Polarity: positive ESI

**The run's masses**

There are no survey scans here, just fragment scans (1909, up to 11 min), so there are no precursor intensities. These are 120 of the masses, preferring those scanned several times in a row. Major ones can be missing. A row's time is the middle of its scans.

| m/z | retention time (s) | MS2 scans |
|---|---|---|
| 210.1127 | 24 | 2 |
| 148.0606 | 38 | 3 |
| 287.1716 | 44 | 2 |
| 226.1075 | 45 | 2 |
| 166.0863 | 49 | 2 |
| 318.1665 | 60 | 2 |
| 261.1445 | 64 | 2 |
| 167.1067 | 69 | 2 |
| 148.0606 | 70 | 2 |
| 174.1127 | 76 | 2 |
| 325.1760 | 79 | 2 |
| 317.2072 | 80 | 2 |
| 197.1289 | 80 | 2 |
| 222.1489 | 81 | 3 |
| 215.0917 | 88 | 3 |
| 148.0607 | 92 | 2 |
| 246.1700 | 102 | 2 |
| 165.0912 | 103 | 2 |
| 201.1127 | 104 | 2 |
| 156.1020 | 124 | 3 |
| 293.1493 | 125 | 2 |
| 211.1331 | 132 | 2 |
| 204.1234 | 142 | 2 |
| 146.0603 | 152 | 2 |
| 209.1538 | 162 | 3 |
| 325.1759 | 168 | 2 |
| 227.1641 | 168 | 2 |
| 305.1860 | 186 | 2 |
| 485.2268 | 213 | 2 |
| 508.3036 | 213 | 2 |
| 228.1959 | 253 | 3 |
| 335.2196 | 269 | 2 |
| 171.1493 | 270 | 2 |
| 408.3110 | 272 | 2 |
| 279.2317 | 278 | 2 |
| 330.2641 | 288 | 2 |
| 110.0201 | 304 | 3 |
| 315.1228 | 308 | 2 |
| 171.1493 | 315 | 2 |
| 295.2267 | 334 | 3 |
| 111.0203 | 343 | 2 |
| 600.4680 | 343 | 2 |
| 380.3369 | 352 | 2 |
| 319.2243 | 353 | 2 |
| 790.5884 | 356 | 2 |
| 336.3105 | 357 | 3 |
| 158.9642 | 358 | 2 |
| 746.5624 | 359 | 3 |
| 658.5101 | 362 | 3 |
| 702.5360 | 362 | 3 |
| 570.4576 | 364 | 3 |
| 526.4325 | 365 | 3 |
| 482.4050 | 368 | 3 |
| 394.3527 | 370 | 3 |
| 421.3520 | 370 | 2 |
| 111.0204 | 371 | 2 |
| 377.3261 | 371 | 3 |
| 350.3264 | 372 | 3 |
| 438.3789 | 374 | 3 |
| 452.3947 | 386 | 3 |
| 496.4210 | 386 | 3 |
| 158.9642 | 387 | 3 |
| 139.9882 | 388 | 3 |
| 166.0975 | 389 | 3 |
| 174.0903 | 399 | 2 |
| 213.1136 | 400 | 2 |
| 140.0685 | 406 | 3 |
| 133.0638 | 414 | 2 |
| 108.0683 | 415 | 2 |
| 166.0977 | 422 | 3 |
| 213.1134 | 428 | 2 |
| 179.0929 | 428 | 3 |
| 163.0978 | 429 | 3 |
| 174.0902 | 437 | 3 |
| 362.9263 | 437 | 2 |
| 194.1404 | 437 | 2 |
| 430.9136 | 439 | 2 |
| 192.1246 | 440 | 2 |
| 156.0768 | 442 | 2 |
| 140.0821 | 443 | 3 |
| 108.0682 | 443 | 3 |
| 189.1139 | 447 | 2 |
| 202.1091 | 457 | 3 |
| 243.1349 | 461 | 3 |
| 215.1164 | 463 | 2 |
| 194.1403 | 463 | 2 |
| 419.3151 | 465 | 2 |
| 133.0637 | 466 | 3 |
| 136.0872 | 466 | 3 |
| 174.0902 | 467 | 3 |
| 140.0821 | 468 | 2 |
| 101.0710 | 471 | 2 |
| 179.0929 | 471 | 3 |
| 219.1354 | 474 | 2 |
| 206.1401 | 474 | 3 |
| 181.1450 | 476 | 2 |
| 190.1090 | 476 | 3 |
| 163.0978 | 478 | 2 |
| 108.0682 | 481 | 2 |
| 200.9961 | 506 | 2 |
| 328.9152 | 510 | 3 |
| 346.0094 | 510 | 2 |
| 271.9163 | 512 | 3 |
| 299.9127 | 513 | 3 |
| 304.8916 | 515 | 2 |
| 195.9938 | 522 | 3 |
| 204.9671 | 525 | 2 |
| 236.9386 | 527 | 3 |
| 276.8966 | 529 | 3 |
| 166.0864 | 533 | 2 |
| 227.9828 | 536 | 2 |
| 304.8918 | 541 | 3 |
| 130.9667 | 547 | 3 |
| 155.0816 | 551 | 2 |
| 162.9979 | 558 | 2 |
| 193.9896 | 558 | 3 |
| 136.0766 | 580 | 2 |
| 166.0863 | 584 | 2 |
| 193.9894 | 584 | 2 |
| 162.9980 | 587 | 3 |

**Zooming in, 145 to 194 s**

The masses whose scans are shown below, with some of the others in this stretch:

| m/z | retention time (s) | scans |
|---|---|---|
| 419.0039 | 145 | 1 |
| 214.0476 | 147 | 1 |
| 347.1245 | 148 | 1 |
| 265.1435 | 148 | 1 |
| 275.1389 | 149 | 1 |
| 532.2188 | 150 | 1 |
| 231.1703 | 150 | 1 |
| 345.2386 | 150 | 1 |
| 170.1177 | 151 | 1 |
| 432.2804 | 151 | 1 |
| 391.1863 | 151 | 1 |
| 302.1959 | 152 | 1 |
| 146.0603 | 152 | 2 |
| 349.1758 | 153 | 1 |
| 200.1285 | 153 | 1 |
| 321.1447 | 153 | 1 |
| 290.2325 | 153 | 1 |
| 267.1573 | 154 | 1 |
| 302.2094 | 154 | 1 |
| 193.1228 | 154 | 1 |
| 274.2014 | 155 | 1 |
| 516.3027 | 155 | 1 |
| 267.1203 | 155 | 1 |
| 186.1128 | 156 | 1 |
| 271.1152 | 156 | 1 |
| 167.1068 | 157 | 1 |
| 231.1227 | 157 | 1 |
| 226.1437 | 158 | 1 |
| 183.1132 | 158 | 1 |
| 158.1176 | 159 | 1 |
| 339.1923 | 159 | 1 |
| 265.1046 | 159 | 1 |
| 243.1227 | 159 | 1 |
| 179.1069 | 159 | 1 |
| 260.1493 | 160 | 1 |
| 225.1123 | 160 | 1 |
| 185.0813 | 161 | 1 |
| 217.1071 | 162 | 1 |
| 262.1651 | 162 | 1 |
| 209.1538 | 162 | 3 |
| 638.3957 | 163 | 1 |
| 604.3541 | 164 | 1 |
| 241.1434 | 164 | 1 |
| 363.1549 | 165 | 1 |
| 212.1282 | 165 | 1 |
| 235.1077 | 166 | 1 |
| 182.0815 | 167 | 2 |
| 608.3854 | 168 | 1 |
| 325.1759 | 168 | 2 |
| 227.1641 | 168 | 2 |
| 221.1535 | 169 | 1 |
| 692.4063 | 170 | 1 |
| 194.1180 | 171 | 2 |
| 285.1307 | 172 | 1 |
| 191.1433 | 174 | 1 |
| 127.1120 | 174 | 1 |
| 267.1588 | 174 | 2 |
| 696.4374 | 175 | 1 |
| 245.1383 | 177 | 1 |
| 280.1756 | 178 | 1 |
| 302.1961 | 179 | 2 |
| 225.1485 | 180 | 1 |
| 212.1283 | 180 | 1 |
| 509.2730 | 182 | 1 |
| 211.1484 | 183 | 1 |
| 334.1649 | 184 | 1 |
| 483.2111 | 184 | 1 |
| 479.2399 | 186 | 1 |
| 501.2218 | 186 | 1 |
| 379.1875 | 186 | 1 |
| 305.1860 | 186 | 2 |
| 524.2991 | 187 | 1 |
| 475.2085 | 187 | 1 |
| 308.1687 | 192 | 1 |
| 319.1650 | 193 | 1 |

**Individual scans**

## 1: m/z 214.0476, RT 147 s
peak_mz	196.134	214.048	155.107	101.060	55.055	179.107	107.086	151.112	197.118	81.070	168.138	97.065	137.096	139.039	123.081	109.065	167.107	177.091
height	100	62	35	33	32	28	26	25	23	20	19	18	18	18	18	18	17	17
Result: Ion formula probably C10H9NNaO3+. This ion alone may not settle the call. Some main peaks are unassigned, so the spectrum may be mixed.

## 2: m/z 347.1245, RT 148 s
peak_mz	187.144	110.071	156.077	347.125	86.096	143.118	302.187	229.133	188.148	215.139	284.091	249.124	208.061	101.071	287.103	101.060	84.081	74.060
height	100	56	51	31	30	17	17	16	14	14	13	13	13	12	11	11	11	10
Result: Ion formula probably C17H19N2O6+. This scan alone may not settle the call.

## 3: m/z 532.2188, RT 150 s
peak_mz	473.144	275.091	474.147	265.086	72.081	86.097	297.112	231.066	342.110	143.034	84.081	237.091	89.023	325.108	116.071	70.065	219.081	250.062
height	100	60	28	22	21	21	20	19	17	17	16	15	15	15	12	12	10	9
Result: Ion formula probably C27H34NO10+. This scan alone may not settle the call. Confidence 0.72.
Peaks: m/z 70.065 C4H8N+ | m/z 72.081 C4H10N+ | m/z 84.081 C5H10N+ | m/z 86.097 C5H12N+ | m/z 89.023 C3H5O3+ | m/z 116.071 C5H10NO2+ | m/z 143.034 C6H7O4+ | m/z 219.081 C16H11O+ | m/z 231.066 C13H11O4+ | m/z 237.091 C16H13O2+ | m/z 265.086 C17H13O3+ | m/z 275.091 C15H15O5+ | m/z 297.112 C18H17O4+ | m/z 325.108 C19H17O5+ | m/z 342.110 C19H18O6+• | m/z 473.144 C24H25O10+

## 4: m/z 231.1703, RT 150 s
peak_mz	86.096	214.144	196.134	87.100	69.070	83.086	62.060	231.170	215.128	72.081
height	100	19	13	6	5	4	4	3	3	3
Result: C11H23N2O3+; most likely C11H22N2O3 as [M+H]+. No structure assigned. Confidence 0.91.
Ranked candidates for C11H22N2O3 [M+H]+: Valylleucine, CC(C)CC(NC(=O)C(N)C(C)C)C(=O)O: 17% | ValylIsoleucine, CCC(C)C(NC(=O)C(N)C(C)C)C(=O)O: 11% | none of these: 72%
Peaks: m/z 62.060 C2H8NO+ | m/z 69.070 C5H9+ | m/z 83.086 C6H11+ | m/z 86.096 C5H12N+ | m/z 196.134 C11H18NO2+ | m/z 214.144 C11H20NO3+ | m/z 231.170 C11H23N2O3+ precursor

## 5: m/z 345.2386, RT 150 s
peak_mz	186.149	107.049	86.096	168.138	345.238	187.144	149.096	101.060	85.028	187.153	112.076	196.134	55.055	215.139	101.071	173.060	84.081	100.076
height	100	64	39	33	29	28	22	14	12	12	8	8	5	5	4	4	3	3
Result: C17H33N2O5+; most likely C17H32N2O5 as [M+H]+. No structure assigned. Confidence 0.90.
Peaks: m/z 55.055 C4H7+ | m/z 85.028 C4H5O2+ | m/z 86.096 C5H12N+ | m/z 101.060 C5H9O2+ | m/z 101.071 C4H9N2O+ | m/z 107.049 C7H7O+ | m/z 112.076 C6H10NO+ | m/z 149.096 C10H13O+ | m/z 168.138 C10H18NO+ | m/z 186.149 C10H20NO2+ | m/z 187.144 C9H19N2O2+ | m/z 196.134 C11H18NO2+ | m/z 215.139 C10H19N2O3+ | m/z 345.238 C17H33N2O5+ precursor

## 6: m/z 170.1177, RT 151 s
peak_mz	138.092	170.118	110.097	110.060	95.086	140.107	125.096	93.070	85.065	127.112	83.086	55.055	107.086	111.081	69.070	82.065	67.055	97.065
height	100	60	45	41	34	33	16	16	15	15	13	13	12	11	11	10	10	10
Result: Composition C9H16NO2+; not identified further. Confidence 1.00.
Peaks: m/z 55.055 C4H7+ | m/z 67.055 C5H7+ | m/z 69.070 C5H9+ | m/z 82.065 C5H8N+ | m/z 83.086 C6H11+ | m/z 85.065 C5H9O+ | m/z 93.070 C7H9+ | m/z 95.086 C7H11+ | m/z 97.065 C6H9O+ | m/z 107.086 C8H11+ | m/z 110.060 C6H8NO+ | m/z 110.097 C7H12N+ | m/z 111.081 C7H11O+ | m/z 125.096 C8H13O+ | m/z 127.112 C8H15O+ | m/z 138.092 C8H12NO+ | m/z 140.107 C8H14NO+ | m/z 170.118 C9H16NO2+ precursor

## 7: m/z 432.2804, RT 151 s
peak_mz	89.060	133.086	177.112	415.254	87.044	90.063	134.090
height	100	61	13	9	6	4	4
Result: Likely Nonaethylene glycol, OCCOCCOCCOCCOCCOCCOCCOCCOCCO (C18H38O10, [M+NH4]+). Confidence 0.88.
Ranked candidates for C18H38O10 [M+NH4]+: Nonaethylene glycol, OCCOCCOCCOCCOCCOCCOCCOCCOCCO: 88% | none of these: 12%
Peaks: m/z 87.044 C4H7O2+ | m/z 89.060 C4H9O2+ (piece *CCOCCO) | m/z 133.086 C6H13O3+ (piece *CCOCCOCCO) | m/z 177.112 C8H17O4+ (piece *CCOCCOCCOCCO) | m/z 415.254 C18H39O10+

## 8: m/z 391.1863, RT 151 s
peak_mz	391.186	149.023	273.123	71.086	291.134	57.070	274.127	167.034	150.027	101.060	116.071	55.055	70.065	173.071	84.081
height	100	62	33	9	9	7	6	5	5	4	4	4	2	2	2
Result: Tentative formulas, best first: C20H27N2O6+ 0.71. Assuming C20H27N2O6+: assigned ions: 291.134 C15H19N2O4+, 273.123 C15H17N2O3+, 167.034 C8H7O4+, 149.023 C8H5O3+, 116.071 C5H10NO2+, 101.060 C5H9O2+, 71.086 C5H11+, 57.070 C4H9+, 55.055 C4H7+.

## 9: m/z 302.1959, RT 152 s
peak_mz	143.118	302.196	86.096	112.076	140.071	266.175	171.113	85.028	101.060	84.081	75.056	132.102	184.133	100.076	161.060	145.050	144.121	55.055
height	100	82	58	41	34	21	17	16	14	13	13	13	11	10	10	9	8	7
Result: Ion formula probably C15H28NO5+. This scan alone may not settle the call. Confidence 0.74.
Peaks: m/z 55.055 C4H7+ | m/z 84.081 C5H10N+ | m/z 85.028 C4H5O2+ | m/z 86.096 C5H12N+ | m/z 100.076 C5H10NO+ | m/z 101.060 C5H9O2+ | m/z 112.076 C6H10NO+ | m/z 132.102 C6H14NO2+ | m/z 140.071 C7H10NO2+ | m/z 145.050 C6H9O4+ | m/z 161.060 C10H9O2+ | m/z 184.133 C10H18NO2+ | m/z 266.175 C15H24NO3+ | m/z 302.196 C15H28NO5+ precursor

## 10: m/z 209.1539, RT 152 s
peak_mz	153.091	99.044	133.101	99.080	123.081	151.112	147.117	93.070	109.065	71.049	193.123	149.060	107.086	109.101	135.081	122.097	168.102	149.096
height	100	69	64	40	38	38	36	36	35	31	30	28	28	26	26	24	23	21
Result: Composition C13H21O2+; not identified further. Confidence 1.00.
Peaks: m/z 71.049 C4H7O+ | m/z 93.070 C7H9+ | m/z 99.044 C5H7O2+ | m/z 99.080 C6H11O+ | m/z 107.086 C8H11+ | m/z 109.065 C7H9O+ | m/z 109.101 C8H13+ | m/z 123.081 C8H11O+ | m/z 133.101 C10H13+ | m/z 135.081 C9H11O+ | m/z 147.117 C11H15+ | m/z 149.096 C10H13O+ | m/z 151.112 C10H15O+ | m/z 153.091 C9H13O2+ | m/z 193.123 C12H17O2+

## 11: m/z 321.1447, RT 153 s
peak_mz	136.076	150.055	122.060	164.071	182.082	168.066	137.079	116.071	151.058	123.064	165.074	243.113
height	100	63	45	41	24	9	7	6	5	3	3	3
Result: Ion formula probably C16H21N2O5+. The call may need more than this one scan. Confidence 0.68.
Peaks: m/z 116.071 C5H10NO2+ | m/z 122.060 C7H8NO+ | m/z 136.076 C8H10NO+ | m/z 150.055 C8H8NO2+ | m/z 164.071 C9H10NO2+ | m/z 168.066 C8H10NO3+ | m/z 182.082 C9H12NO3+

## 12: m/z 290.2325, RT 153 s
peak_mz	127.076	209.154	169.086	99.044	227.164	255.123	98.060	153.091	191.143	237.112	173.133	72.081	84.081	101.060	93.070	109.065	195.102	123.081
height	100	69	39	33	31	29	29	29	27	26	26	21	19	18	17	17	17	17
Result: Ion formula probably C15H32NO4+. Confidence 0.74.
Peaks: m/z 93.070 C7H9+ | m/z 99.044 C5H7O2+ | m/z 101.060 C5H9O2+ | m/z 109.065 C7H9O+ | m/z 123.081 C8H11O+ | m/z 127.076 C7H11O2+ | m/z 153.091 C9H13O2+ | m/z 173.133 C13H17+ | m/z 191.143 C13H19O+ | m/z 209.154 C13H21O2+ | m/z 227.164 C13H23O3+

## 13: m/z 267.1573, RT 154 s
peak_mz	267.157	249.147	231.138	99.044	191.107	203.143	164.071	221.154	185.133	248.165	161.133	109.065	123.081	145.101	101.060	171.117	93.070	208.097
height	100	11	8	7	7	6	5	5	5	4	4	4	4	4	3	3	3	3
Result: Neutral losses: H2O to 249.147. Low-mass fragments fit 161.133 C12H17+, 123.081 C8H11O+, 109.065 C7H9O+, 101.060 C5H9O2+, 99.044 C5H7O2+, 93.070 C7H9+.

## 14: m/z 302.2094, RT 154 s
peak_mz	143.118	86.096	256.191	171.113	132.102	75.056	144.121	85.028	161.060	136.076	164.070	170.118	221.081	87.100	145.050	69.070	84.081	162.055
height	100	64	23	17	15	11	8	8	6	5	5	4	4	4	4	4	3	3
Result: Ion formula probably C14H28N3O4+. Confidence 0.69.
Peaks: m/z 75.056 C2H7N2O+ | m/z 85.028 C4H5O2+ | m/z 86.096 C5H12N+ | m/z 132.102 C6H14NO2+ | m/z 136.076 C8H10NO+ | m/z 143.118 C7H15N2O+ | m/z 145.050 C6H9O4+ | m/z 161.060 C10H9O2+ | m/z 164.070 C9H10NO2+ | m/z 170.118 C9H16NO2+ | m/z 171.113 C8H15N2O2+

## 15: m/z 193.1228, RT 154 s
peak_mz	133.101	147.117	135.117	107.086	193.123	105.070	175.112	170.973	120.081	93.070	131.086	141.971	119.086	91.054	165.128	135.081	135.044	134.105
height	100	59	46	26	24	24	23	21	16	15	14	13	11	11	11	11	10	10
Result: Tentative formulas, best first: C12H17O2+ 0.75. Assuming C12H17O2+: fragment formulas: 175.112 C12H15O+, 165.128 C11H17O+, 147.117 C11H15+, 135.117 C10H15+, 135.081 C9H11O+, 135.044 C8H7O2+, 133.101 C10H13+, 131.086 C10H11+, 119.086 C9H11+, 107.086 C8H11+, 105.070 C8H9+, 93.070 C7H9+, 91.054 C7H7+. Neutral losses: H2O to 175.112, CO to 165.128, CH2O2 to 147.117, C2H4O2 to 133.101.

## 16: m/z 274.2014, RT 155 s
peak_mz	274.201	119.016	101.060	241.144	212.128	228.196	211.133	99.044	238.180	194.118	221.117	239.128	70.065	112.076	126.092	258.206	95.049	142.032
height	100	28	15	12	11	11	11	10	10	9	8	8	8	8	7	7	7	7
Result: Ion formula probably C14H28NO4+. Confidence 0.63.
Peaks: m/z 70.065 C4H8N+ | m/z 95.049 C6H7O+ | m/z 99.044 C5H7O2+ | m/z 101.060 C5H9O2+ | m/z 112.076 C6H10NO+ | m/z 126.092 C7H12NO+ | m/z 194.118 C11H16NO2+ | m/z 211.133 C12H19O3+ | m/z 212.128 C11H18NO3+ | m/z 228.196 C13H26NO2+ | m/z 238.180 C14H24NO2+ | m/z 274.201 C14H28NO4+ precursor

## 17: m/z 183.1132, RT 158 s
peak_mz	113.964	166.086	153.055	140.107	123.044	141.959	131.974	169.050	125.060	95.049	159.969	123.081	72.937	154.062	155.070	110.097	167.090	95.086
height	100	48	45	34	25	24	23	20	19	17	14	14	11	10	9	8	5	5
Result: Ion formula probably C9H15N2O2+. The call may need more than this one scan. Some main peaks are unassigned, so the spectrum may be mixed.

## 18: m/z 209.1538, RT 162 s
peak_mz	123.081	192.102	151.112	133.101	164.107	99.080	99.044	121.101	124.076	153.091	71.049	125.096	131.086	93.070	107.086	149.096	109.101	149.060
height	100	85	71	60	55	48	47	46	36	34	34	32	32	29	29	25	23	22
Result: Composition C13H21O2+; not identified further. May be an in-source fragment. Confidence 1.00.
Peaks: m/z 71.049 C4H7O+ | m/z 93.070 C7H9+ | m/z 99.044 C5H7O2+ | m/z 99.080 C6H11O+ | m/z 107.086 C8H11+ | m/z 109.101 C8H13+ | m/z 121.101 C9H13+ | m/z 123.081 C8H11O+ | m/z 125.096 C8H13O+ | m/z 131.086 C10H11+ | m/z 133.101 C10H13+ | m/z 149.096 C10H13O+ | m/z 151.112 C10H15O+ | m/z 153.091 C9H13O2+

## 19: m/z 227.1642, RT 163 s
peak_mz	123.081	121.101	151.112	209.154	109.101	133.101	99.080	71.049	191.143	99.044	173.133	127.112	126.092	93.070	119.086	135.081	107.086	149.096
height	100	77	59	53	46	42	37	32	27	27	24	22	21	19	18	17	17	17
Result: C13H23O3+; most likely C13H22O3 as [M+H]+. No structure assigned. Confidence 0.96.
Peaks: m/z 71.049 C4H7O+ | m/z 93.070 C7H9+ | m/z 99.044 C5H7O2+ | m/z 99.080 C6H11O+ | m/z 107.086 C8H11+ | m/z 109.101 C8H13+ | m/z 119.086 C9H11+ | m/z 121.101 C9H13+ | m/z 123.081 C8H11O+ | m/z 127.112 C8H15O+ | m/z 133.101 C10H13+ | m/z 149.096 C10H13O+ | m/z 151.112 C10H15O+ | m/z 173.133 C13H17+ | m/z 191.143 C13H19O+ | m/z 209.154 C13H21O2+

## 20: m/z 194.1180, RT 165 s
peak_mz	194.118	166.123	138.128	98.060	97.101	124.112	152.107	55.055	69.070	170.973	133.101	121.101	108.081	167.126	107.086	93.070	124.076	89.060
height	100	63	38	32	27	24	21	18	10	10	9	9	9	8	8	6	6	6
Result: Composition C11H16NO2+; not identified further. Confidence 0.92.
Peaks: m/z 55.055 C4H7+ | m/z 69.070 C5H9+ | m/z 93.070 C7H9+ | m/z 97.101 C7H13+ | m/z 98.060 C5H8NO+ | m/z 107.086 C8H11+ | m/z 108.081 C7H10N+ | m/z 121.101 C9H13+ | m/z 124.076 C7H10NO+ | m/z 124.112 C8H14N+ | m/z 133.101 C10H13+ | m/z 138.128 C9H16N+ | m/z 152.107 C9H14NO+ | m/z 166.123 C10H16NO+ | m/z 194.118 C11H16NO2+ precursor

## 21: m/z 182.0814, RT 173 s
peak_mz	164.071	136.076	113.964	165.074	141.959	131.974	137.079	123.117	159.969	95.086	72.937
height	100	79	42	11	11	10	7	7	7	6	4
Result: C9H12NO3+; most likely C9H11NO3 as [M+H]+. No structure assigned. Confidence 0.90.
Peaks: m/z 95.086 C7H11+ | m/z 136.076 C8H10NO+ | m/z 164.071 C9H10NO2+

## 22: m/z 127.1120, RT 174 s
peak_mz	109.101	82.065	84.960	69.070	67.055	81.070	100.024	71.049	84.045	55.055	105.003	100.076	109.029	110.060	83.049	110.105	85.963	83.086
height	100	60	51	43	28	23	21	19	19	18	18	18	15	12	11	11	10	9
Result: C8H15O+; most likely C8H14O as [M+H]+. No structure assigned. Confidence 0.80.
Ranked candidates for C8H14O [M+H]+: sulcatone, CC(=O)CCC=C(C)C: 5% | 5-Octen-2-one, CCC=CCCC(C)=O: 5% | 5-Methyl-5-hepten-2-one, CC=C(C)CCC(C)=O: 5% | none of these: 85%
Peaks: m/z 55.055 C4H7+ | m/z 67.055 C5H7+ | m/z 69.070 C5H9+ | m/z 71.049 C4H7O+ | m/z 81.070 C6H9+ | m/z 83.049 C5H7O+ | m/z 83.086 C6H11+ | m/z 109.101 C8H13+

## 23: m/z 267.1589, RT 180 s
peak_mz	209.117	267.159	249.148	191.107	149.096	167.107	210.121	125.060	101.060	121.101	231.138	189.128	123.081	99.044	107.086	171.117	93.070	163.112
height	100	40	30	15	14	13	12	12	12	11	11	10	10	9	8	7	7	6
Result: Composition C15H23O4+; not identified further. Confidence 1.00.
Peaks: m/z 93.070 C7H9+ | m/z 99.044 C5H7O2+ | m/z 101.060 C5H9O2+ | m/z 107.086 C8H11+ | m/z 121.101 C9H13+ | m/z 123.081 C8H11O+ | m/z 125.060 C7H9O2+ | m/z 149.096 C10H13O+ | m/z 163.112 C11H15O+ | m/z 167.107 C10H15O2+ | m/z 171.117 C13H15+ | m/z 189.128 C13H17O+ | m/z 191.107 C12H15O2+ | m/z 209.117 C12H17O3+ | m/z 231.138 C15H19O2+ | m/z 249.148 C15H21O3+ | m/z 267.159 C15H23O4+ precursor

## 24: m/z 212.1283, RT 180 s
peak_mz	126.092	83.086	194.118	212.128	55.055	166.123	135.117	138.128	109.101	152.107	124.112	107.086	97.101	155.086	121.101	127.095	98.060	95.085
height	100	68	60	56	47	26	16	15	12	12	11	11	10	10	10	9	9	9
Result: Composition C11H18NO3+; not identified further. Confidence 1.00.
Peaks: m/z 55.055 C4H7+ | m/z 83.086 C6H11+ | m/z 95.085 C7H11+ | m/z 97.101 C7H13+ | m/z 98.060 C5H8NO+ | m/z 107.086 C8H11+ | m/z 109.101 C8H13+ | m/z 121.101 C9H13+ | m/z 124.112 C8H14N+ | m/z 126.092 C7H12NO+ | m/z 135.117 C10H15+ | m/z 138.128 C9H16N+ | m/z 152.107 C9H14NO+ | m/z 166.123 C10H16NO+ | m/z 194.118 C11H16NO2+ | m/z 212.128 C11H18NO3+ precursor

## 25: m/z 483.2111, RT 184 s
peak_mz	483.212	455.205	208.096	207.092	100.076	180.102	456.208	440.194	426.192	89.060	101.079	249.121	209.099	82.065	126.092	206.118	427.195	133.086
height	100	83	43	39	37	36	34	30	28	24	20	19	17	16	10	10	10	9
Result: Ion formula probably C25H28N6NaO3+. This ion alone may not settle the call. Confidence 0.82.
Peaks: m/z 82.065 C5H8N+ | m/z 100.076 C5H10NO+ | m/z 126.092 C7H12NO+ | m/z 180.102 C10H14NO2+ | m/z 206.118 C12H16NO2+ | m/z 207.092 C14H11N2+ | m/z 208.096 C9H12N4O2+• | m/z 249.121 C11H18N2NaO3+ | m/z 483.212 C25H28N6NaO3+ precursor

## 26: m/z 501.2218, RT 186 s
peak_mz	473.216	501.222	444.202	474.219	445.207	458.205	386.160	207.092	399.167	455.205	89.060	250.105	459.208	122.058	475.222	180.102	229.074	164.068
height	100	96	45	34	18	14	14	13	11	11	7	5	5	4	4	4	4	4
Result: C25H30N6NaO4+; most likely C25H30N6O4 as [M+Na]+. No structure assigned.

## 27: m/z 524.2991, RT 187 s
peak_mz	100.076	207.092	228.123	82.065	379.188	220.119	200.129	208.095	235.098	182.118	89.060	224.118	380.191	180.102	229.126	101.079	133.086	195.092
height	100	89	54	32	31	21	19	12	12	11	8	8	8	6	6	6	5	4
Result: Low-mass fragments fit 100.076 C5H10NO+, 89.060 C4H9O2+, 82.065 C5H8N+.

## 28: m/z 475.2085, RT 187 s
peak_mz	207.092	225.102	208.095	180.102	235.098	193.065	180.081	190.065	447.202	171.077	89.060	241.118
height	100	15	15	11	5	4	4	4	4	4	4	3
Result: Ion formula probably C25H27N6O4+. Confidence 0.66.
Peaks: m/z 180.081 C13H10N+ | m/z 180.102 C10H14NO2+ | m/z 190.065 C14H8N+ | m/z 193.065 C14H9O+ | m/z 207.092 C14H11N2+ | m/z 225.102 C14H13N2O+ | m/z 235.098 C14H11N4+

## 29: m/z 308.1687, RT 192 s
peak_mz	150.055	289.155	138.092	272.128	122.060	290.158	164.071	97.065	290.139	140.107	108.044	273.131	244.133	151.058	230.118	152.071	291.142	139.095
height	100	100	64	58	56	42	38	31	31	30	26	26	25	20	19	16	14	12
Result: Ion formula probably C16H23N2O4+. The selected precursor is its M+1 isotope peak. Confidence 0.67.

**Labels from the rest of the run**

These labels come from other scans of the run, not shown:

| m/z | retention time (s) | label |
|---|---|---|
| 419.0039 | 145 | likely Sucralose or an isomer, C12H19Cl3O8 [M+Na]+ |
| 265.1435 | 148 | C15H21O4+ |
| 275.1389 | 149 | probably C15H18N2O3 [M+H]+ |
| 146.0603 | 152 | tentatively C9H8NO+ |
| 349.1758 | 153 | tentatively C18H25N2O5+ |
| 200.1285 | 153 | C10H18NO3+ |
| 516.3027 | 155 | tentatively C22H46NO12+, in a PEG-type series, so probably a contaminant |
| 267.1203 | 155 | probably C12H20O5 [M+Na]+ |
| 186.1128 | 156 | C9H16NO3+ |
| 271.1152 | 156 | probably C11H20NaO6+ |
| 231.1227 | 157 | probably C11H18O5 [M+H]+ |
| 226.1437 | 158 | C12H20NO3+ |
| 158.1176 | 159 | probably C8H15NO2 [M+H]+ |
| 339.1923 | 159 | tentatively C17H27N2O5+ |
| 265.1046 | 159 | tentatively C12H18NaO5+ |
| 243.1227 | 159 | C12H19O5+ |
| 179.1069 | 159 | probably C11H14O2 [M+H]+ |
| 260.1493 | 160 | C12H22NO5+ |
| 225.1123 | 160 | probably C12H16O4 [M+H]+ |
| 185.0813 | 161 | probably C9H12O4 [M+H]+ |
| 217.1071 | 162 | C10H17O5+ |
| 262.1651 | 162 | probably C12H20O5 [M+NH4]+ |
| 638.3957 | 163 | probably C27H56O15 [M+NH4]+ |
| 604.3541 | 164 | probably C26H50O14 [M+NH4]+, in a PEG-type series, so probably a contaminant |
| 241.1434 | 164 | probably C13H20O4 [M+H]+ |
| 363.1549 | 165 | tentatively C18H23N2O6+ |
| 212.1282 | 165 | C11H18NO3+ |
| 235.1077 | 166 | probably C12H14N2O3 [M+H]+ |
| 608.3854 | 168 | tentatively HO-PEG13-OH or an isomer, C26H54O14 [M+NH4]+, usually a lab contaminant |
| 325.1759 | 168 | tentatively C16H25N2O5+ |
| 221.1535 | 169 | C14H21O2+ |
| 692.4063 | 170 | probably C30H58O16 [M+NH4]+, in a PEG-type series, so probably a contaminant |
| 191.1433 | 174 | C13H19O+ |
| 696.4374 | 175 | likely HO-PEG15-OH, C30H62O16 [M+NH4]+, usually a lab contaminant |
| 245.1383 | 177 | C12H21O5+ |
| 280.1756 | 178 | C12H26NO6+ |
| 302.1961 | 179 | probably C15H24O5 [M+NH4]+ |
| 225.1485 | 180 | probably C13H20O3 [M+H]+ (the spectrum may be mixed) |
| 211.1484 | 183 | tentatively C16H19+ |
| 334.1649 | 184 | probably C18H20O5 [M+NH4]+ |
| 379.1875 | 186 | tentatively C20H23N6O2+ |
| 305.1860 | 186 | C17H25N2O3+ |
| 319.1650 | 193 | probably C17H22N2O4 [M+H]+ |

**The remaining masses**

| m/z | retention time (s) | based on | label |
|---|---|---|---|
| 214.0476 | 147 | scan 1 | tentatively C10H9NNaO3+ (the spectrum may be mixed) |
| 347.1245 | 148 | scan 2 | tentatively C17H19N2O6+ |
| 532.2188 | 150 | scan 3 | tentatively C27H34NO10+ |
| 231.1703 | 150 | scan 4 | probably C11H22N2O3 [M+H]+ |
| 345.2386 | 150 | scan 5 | probably C17H32N2O5 [M+H]+ |
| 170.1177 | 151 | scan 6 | C9H16NO2+ |
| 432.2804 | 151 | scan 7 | likely Nonaethylene glycol, C18H38O10 [M+NH4]+, usually a lab contaminant |
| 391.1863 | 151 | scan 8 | no label |
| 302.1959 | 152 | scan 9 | tentatively C15H28NO5+ |
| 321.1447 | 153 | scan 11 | tentatively C16H21N2O5+ |
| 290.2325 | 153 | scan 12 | tentatively C15H32NO4+ |
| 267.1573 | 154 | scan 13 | no label |
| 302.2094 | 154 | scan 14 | tentatively C14H28N3O4+ |
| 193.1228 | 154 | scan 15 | no label |
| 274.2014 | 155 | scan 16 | tentatively C14H28NO4+ |
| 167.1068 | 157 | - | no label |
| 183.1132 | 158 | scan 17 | tentatively C9H15N2O2+ (the spectrum may be mixed) |
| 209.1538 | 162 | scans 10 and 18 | C13H21O2+ |
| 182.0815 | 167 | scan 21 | probably C9H11NO3 [M+H]+ |
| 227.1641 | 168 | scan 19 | probably C13H22O3 [M+H]+ |
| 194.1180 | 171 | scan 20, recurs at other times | C11H16NO2+ (perhaps background, or a peak's tail) |
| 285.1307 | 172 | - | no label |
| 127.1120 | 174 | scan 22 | probably C8H14O [M+H]+ |
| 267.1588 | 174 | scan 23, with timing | probably [M+H-H2O]+ of the molecule that gives 302.1961 (C15H24O5) |
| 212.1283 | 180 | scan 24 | C11H18NO3+ |
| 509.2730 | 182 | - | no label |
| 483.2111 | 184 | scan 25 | tentatively C25H28N6NaO3+ |
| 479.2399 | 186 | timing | probably [M+H]+ of the molecule that gives 501.2218 (C25H30N6O4) |
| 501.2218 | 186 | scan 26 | probably C25H30N6O4 [M+Na]+ |
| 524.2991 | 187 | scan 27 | no label |
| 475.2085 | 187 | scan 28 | tentatively C25H27N6O4+ |
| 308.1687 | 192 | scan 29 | perhaps an isotope peak of C16H23N2O4+ |

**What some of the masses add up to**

- At 179 s, 2 masses probably come from one molecule, C15H24O5: 302.1961 [M+NH4]+ and 267.1588 [M+H-H2O]+.
- At 186 s, 2 masses probably come from one molecule, C25H30N6O4: 501.2218 [M+Na]+ and 479.2399 [M+H]+.